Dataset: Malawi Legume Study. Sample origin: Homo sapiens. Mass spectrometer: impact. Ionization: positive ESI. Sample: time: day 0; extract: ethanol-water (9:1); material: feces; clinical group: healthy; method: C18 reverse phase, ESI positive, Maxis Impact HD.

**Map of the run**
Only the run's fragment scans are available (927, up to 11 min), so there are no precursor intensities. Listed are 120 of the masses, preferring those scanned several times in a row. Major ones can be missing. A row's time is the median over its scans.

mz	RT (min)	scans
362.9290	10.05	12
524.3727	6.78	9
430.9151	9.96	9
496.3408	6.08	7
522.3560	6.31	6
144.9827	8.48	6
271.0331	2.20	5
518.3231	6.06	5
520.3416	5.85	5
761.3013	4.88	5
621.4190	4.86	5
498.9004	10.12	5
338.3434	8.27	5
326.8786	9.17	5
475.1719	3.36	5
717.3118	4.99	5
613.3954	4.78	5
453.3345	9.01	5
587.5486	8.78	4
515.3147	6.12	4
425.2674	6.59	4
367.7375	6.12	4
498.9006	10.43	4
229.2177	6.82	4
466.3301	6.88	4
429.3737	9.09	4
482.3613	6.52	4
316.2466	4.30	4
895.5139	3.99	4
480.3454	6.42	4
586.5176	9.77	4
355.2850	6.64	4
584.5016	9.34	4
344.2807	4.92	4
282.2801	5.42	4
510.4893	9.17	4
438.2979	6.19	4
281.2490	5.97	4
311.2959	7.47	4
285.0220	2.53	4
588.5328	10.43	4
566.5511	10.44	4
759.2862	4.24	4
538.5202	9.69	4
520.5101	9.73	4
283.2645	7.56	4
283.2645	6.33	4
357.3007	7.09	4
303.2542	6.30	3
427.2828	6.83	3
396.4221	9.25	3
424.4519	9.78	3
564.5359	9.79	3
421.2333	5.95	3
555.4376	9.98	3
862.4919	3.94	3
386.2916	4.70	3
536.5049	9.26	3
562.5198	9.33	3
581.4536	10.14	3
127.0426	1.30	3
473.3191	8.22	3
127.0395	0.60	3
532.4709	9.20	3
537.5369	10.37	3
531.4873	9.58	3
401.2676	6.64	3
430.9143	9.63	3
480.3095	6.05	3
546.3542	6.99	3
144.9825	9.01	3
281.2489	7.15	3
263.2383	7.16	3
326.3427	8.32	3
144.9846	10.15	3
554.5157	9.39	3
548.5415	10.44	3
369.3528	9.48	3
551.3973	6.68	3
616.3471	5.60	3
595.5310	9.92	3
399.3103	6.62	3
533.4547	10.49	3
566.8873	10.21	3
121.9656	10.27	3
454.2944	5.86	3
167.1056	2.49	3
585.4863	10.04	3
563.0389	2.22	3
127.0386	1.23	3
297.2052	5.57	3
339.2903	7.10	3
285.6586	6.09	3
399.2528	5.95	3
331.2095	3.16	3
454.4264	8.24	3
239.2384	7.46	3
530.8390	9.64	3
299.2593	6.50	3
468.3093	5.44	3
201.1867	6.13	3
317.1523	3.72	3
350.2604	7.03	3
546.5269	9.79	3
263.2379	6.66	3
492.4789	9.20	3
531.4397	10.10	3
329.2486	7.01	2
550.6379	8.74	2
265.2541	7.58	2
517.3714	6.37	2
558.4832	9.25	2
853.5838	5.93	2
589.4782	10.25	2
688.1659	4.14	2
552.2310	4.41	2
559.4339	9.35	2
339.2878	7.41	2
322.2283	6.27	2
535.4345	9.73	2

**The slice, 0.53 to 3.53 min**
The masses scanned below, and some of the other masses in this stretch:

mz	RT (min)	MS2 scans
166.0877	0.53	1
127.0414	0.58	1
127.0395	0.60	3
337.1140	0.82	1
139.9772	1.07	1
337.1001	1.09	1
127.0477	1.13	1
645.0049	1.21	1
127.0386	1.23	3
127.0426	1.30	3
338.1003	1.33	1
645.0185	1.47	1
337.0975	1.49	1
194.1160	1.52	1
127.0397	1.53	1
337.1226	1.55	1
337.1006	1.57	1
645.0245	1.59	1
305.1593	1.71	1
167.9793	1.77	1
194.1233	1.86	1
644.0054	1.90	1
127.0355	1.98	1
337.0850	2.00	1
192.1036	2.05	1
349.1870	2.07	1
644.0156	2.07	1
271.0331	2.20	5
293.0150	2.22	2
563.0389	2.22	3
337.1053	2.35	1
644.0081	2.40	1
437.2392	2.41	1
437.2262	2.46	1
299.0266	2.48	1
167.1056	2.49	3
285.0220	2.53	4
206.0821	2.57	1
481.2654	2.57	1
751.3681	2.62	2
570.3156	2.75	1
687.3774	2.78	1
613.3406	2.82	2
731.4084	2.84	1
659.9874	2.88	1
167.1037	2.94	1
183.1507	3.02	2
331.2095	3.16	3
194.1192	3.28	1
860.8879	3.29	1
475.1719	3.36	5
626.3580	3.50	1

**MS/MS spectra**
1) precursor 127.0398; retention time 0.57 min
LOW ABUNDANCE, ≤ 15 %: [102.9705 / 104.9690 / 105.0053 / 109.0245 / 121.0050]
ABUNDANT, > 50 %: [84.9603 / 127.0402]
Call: Best ion formula, uncertain: C6H7O3+. This scan alone may not settle the call. Some main peaks are unassigned, so the spectrum may be mixed.

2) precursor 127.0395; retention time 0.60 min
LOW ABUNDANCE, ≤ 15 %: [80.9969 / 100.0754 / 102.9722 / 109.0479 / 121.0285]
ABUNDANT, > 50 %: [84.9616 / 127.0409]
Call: Best ion formula, uncertain: C6H7O3+. This scan alone may not settle the call.

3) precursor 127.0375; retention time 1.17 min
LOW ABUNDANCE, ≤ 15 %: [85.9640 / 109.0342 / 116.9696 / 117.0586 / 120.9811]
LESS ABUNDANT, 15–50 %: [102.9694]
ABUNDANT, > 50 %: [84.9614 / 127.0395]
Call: Likely inorganic or metal-containing ion.

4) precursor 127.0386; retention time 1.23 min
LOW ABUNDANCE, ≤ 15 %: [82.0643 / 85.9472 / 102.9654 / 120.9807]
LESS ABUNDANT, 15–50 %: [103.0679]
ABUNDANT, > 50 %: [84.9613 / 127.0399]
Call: Likely inorganic or metal-containing ion.

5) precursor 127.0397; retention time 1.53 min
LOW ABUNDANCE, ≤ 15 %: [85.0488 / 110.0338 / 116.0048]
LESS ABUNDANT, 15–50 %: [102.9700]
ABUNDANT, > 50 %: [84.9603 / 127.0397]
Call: Best ion formula, uncertain: C6H7O3+.

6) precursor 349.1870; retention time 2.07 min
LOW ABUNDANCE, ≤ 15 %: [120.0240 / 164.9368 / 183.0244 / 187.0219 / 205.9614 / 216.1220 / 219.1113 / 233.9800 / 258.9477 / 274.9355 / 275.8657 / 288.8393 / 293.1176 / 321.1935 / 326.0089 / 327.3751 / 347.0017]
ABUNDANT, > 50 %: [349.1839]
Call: Best ion formula, uncertain: C14H30NaO8+. Another ion of the same compound would help confirm this.

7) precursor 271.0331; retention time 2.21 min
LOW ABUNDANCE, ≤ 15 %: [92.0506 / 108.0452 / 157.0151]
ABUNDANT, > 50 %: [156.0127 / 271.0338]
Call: C9H10N4O2S2, seen as [M+H]+. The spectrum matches sulfamethizole, Cc1nnc(NS(=O)(=O)c2ccc(N)cc2)s1 (MSI level 2).
Fragment ions: m/z 271.0338 precursor; m/z 156.0127 C6H6NO2S+ from *S(=O)(=O)c1ccc(N)cc1; m/z 108.0452 C6H6NO+ loss of C3H5N3OS2; m/z 92.0506 C6H6N+ from *c1ccc(N)cc1

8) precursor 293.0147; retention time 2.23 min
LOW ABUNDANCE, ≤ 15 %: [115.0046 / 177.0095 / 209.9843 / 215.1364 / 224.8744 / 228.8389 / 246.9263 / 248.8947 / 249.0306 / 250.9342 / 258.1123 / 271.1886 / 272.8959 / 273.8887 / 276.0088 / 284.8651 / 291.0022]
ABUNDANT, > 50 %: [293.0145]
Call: Comes out with scan 7, and together they fit one molecule, C9H10N4O2S2, as [M+H]+ there and [M+Na]+ here. The ion is then C9H10N4NaO2S2+.

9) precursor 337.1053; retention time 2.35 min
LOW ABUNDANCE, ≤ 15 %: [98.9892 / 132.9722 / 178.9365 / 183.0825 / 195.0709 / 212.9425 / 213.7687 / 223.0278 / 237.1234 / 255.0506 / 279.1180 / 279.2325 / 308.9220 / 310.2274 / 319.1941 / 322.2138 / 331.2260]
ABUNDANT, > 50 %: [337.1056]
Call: Best ion formula, uncertain: C18H18NaO5+. Another ion of the same compound would help confirm this.

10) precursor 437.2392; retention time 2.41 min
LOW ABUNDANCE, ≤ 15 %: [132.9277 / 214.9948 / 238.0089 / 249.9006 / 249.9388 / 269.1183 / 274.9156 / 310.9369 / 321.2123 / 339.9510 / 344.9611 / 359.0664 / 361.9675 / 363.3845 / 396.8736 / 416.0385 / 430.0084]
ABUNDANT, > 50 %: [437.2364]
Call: Best ion formula, uncertain: C18H38NaO10+. Another ion of the same compound would help confirm this.

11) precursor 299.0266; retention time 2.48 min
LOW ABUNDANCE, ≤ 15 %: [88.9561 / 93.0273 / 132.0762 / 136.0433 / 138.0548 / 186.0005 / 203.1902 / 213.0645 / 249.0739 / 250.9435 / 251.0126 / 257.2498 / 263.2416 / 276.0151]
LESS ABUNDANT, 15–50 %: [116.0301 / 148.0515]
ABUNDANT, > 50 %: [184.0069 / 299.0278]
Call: Best ion formula, uncertain: C10H11N4O3S2+.
Fragment ions: m/z 299.0278 precursor; m/z 184.0069 C7H6NO3S+ loss of C3H5N3S; m/z 148.0515 C7H6N3O+ loss of C3H5NO2S2

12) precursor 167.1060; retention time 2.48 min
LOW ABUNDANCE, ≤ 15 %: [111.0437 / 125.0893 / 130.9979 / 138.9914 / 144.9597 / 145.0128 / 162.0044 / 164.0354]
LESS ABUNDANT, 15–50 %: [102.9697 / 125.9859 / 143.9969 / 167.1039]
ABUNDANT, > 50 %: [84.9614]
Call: Best ion formula, uncertain: C10H15O2+. Some main peaks are unassigned, so the spectrum may be mixed.

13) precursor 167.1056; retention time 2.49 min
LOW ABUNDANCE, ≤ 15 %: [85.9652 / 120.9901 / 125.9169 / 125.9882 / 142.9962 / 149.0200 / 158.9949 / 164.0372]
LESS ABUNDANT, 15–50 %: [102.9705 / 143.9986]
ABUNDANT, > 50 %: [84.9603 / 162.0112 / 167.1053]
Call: Likely inorganic or metal-containing ion. This scan alone may not settle the call.

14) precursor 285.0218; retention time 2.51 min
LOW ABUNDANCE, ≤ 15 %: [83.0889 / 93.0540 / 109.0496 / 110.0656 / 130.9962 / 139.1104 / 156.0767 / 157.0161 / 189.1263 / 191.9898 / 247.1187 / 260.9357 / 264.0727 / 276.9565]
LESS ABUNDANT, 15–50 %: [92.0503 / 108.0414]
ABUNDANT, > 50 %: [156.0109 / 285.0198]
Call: No confident formula. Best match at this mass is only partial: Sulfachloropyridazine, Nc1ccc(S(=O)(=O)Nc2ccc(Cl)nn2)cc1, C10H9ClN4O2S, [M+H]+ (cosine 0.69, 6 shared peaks).

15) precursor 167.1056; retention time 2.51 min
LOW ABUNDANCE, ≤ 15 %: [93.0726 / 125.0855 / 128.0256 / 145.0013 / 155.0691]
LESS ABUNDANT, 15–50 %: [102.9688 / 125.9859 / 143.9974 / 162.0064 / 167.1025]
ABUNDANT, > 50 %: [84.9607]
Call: Likely inorganic or metal-containing ion. This scan alone may not settle the call.

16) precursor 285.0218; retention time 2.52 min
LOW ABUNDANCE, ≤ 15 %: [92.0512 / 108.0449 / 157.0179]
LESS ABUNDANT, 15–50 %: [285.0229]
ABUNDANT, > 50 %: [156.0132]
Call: [M+H]+ of C10H9ClN4O2S, probably Sulfachloropyridazine, Nc1ccc(S(=O)(=O)Nc2ccc(Cl)nn2)cc1.
Fragment ions: m/z 285.0229 precursor; m/z 156.0132 C6H6NO2S+ from *S(=O)(=O)c1ccc(N)cc1; m/z 108.0449 C6H6NO+ loss of C4H4ClN3OS; m/z 92.0512 C6H6N+ from *c1ccc(N)cc1
Chance of each structure for C10H9ClN4O2S [M+H]+: Sulfachloropyridazine, Nc1ccc(S(=O)(=O)Nc2ccc(Cl)nn2)cc1 0.86; Sulfaclozine, Nc1ccc(S(=O)(=O)Nc2cncc(Cl)n2)cc1 0.04; not listed 0.10

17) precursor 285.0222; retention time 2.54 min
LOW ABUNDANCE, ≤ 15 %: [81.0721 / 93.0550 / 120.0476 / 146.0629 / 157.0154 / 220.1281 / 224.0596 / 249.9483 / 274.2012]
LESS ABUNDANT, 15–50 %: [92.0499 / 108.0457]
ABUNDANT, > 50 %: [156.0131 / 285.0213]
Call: [M+H]+ of C10H9ClN4O2S; best candidate, uncertain: Sulfachloropyridazine, Nc1ccc(S(=O)(=O)Nc2ccc(Cl)nn2)cc1. This scan alone may not settle the call.
Fragment ions: m/z 285.0213 precursor; m/z 156.0131 C6H6NO2S+ loss of C4H4ClN3; m/z 108.0457 C6H6NO+ loss of C4H4ClN3OS; m/z 92.0499 C6H6N+ loss of C4H4ClN3O2S
Chance of each structure for C10H9ClN4O2S [M+H]+: Sulfachloropyridazine, Nc1ccc(S(=O)(=O)Nc2ccc(Cl)nn2)cc1 0.54; Sulfaclozine, Nc1ccc(S(=O)(=O)Nc2cncc(Cl)n2)cc1 0.33; sulfachlorpyrazine, Nc1ccc(S(=O)(=O)Nc2cnc(Cl)cn2)cc1 0.03; not listed 0.10

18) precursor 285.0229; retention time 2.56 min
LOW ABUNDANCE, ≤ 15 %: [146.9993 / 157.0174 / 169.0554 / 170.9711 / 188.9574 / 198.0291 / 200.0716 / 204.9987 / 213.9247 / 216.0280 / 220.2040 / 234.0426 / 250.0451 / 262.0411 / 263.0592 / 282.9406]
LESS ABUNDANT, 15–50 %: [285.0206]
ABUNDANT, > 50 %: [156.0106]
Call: Tentatively Sulfachloropyridazine, Nc1ccc(S(=O)(=O)Nc2ccc(Cl)nn2)cc1 or a related isomer (C10H9ClN4O2S, [M+H]+).
Fragment ions: m/z 285.0206 precursor; m/z 170.9711 C4ClN4O2+ loss of C6H10S; m/z 169.0554 C6H9N4S+ loss of C4HClO2; m/z 157.0174 C6H6ClN2O+ loss of C4H4N2OS

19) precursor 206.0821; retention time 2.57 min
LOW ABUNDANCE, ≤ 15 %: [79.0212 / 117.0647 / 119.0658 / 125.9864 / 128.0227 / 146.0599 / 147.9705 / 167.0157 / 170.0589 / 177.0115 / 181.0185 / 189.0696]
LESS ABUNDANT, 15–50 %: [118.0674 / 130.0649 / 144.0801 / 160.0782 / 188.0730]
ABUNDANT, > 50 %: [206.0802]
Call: Losses from the precursor: H2O to 188.0730, CH2O2 to 160.0782. No confident formula. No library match.

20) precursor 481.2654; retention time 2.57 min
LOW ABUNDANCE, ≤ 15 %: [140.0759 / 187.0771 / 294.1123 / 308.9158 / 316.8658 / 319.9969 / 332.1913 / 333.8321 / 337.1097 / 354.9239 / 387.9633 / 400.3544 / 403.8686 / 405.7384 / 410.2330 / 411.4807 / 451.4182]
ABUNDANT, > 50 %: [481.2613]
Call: Best ion formula, uncertain: C20H42NaO11+. Another ion of the same compound would help confirm this.

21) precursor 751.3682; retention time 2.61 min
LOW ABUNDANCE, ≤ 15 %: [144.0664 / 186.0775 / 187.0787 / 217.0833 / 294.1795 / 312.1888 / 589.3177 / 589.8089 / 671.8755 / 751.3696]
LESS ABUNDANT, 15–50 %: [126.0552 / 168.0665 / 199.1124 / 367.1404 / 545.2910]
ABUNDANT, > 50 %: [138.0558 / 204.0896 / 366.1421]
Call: Losses from the precursor: C6H10O5 to 589.3177. Low-mass fragments fit 144.0664 C6H10NO3+. No confident formula. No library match.

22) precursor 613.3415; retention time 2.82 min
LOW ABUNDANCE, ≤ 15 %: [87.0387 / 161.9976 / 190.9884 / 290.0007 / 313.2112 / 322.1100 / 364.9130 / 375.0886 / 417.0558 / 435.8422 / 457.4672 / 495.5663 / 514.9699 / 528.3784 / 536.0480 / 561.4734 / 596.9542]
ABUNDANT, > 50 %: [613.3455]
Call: Composition C26H54NaO14+; not identified further. Another ion of the same compound would help confirm this.

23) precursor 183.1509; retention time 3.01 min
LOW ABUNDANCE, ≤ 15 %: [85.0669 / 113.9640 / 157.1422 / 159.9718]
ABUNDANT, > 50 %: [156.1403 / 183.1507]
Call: Ion C10H19N2O+, likely [M+H]+ of C10H18N2O; structure open. This scan alone may not settle the call.
Fragment ions: m/z 183.1507 precursor; m/z 156.1403 C9H18NO+ loss of HCN

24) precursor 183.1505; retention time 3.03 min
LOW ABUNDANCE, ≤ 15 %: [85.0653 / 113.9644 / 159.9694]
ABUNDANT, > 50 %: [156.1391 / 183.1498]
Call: Ion C10H19N2O+, likely [M+H]+ of C10H18N2O; structure open. This scan alone may not settle the call.
Fragment ions: m/z 183.1498 precursor; m/z 156.1391 C9H18NO+ loss of HCN; m/z 85.0653 C5H9O+ loss of C5H10N2

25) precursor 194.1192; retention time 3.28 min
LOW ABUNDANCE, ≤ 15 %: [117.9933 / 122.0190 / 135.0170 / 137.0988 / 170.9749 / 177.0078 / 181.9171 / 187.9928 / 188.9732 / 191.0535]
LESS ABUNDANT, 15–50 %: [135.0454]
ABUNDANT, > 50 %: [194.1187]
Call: Best ion formula, uncertain: C11H16NO2+. This scan alone may not settle the call.

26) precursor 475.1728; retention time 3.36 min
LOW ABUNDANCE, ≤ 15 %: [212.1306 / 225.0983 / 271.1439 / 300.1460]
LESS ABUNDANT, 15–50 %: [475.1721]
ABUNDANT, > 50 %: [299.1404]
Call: Losses from the precursor: C6H8O6 to 299.1404. Formula candidates: C23H27N2O9+ 0.14. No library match.

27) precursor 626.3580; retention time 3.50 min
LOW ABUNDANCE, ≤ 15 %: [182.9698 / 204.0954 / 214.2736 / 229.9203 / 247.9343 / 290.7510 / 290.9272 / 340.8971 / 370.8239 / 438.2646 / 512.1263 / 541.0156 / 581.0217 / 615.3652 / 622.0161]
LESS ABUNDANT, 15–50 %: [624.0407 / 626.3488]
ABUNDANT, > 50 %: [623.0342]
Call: Best ion formula, uncertain: C30H53NNaO11+. Another ion of the same compound would help confirm this. Some main peaks are unassigned, so the spectrum may be mixed.

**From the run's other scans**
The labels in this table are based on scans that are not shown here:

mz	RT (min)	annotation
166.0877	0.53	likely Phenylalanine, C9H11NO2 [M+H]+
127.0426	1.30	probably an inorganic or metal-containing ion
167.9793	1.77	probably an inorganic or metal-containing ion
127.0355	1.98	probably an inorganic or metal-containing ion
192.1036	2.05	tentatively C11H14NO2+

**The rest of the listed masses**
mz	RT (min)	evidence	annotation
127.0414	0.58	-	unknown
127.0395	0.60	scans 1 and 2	tentatively C6H7O3+ (the spectrum may be mixed)
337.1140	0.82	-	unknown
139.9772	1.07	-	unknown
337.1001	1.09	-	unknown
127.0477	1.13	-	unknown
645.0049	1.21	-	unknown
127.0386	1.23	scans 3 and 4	probably an inorganic or metal-containing ion
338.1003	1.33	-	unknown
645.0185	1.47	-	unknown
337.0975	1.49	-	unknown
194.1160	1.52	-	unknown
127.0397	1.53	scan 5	tentatively C6H7O3+
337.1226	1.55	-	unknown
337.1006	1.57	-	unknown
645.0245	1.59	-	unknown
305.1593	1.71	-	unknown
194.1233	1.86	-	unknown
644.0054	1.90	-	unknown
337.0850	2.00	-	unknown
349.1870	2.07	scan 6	tentatively C14H30NaO8+
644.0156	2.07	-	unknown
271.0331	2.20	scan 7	putatively sulfamethizole, C9H10N4O2S2 [M+H]+, often an added standard
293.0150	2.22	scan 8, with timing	probably [M+Na]+ of the molecule that gives 271.0331 (putatively sulfamethizole), often an added standard
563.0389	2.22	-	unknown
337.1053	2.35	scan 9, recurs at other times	tentatively C18H18NaO5+ (perhaps background, or a peak's tail)
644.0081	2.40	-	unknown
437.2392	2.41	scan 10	tentatively C18H38NaO10+
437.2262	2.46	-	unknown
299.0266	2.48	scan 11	tentatively C10H11N4O3S2+
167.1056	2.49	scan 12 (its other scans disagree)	tentatively C10H15O2+ (the spectrum may be mixed)
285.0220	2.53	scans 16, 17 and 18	likely Sulfachloropyridazine, C10H9ClN4O2S [M+H]+, often an added standard
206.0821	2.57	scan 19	unknown
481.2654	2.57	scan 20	tentatively C20H42NaO11+
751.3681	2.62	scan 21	unknown
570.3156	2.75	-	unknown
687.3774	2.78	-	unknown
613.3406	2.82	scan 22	probably C26H54NaO14+
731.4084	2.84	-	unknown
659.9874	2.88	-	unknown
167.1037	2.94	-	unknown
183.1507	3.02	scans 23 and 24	probably C10H18N2O [M+H]+
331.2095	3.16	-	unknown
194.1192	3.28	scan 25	tentatively C11H16NO2+
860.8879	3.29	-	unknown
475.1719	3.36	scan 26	unknown
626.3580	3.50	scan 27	tentatively C30H53NNaO11+ (the spectrum may be mixed)

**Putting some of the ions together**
- At 2.20 min, 2 masses probably come from one molecule, putatively sulfamethizole (C9H10N4O2S2), often an added standard: 271.0331 [M+H]+ and 293.0150 [M+Na]+.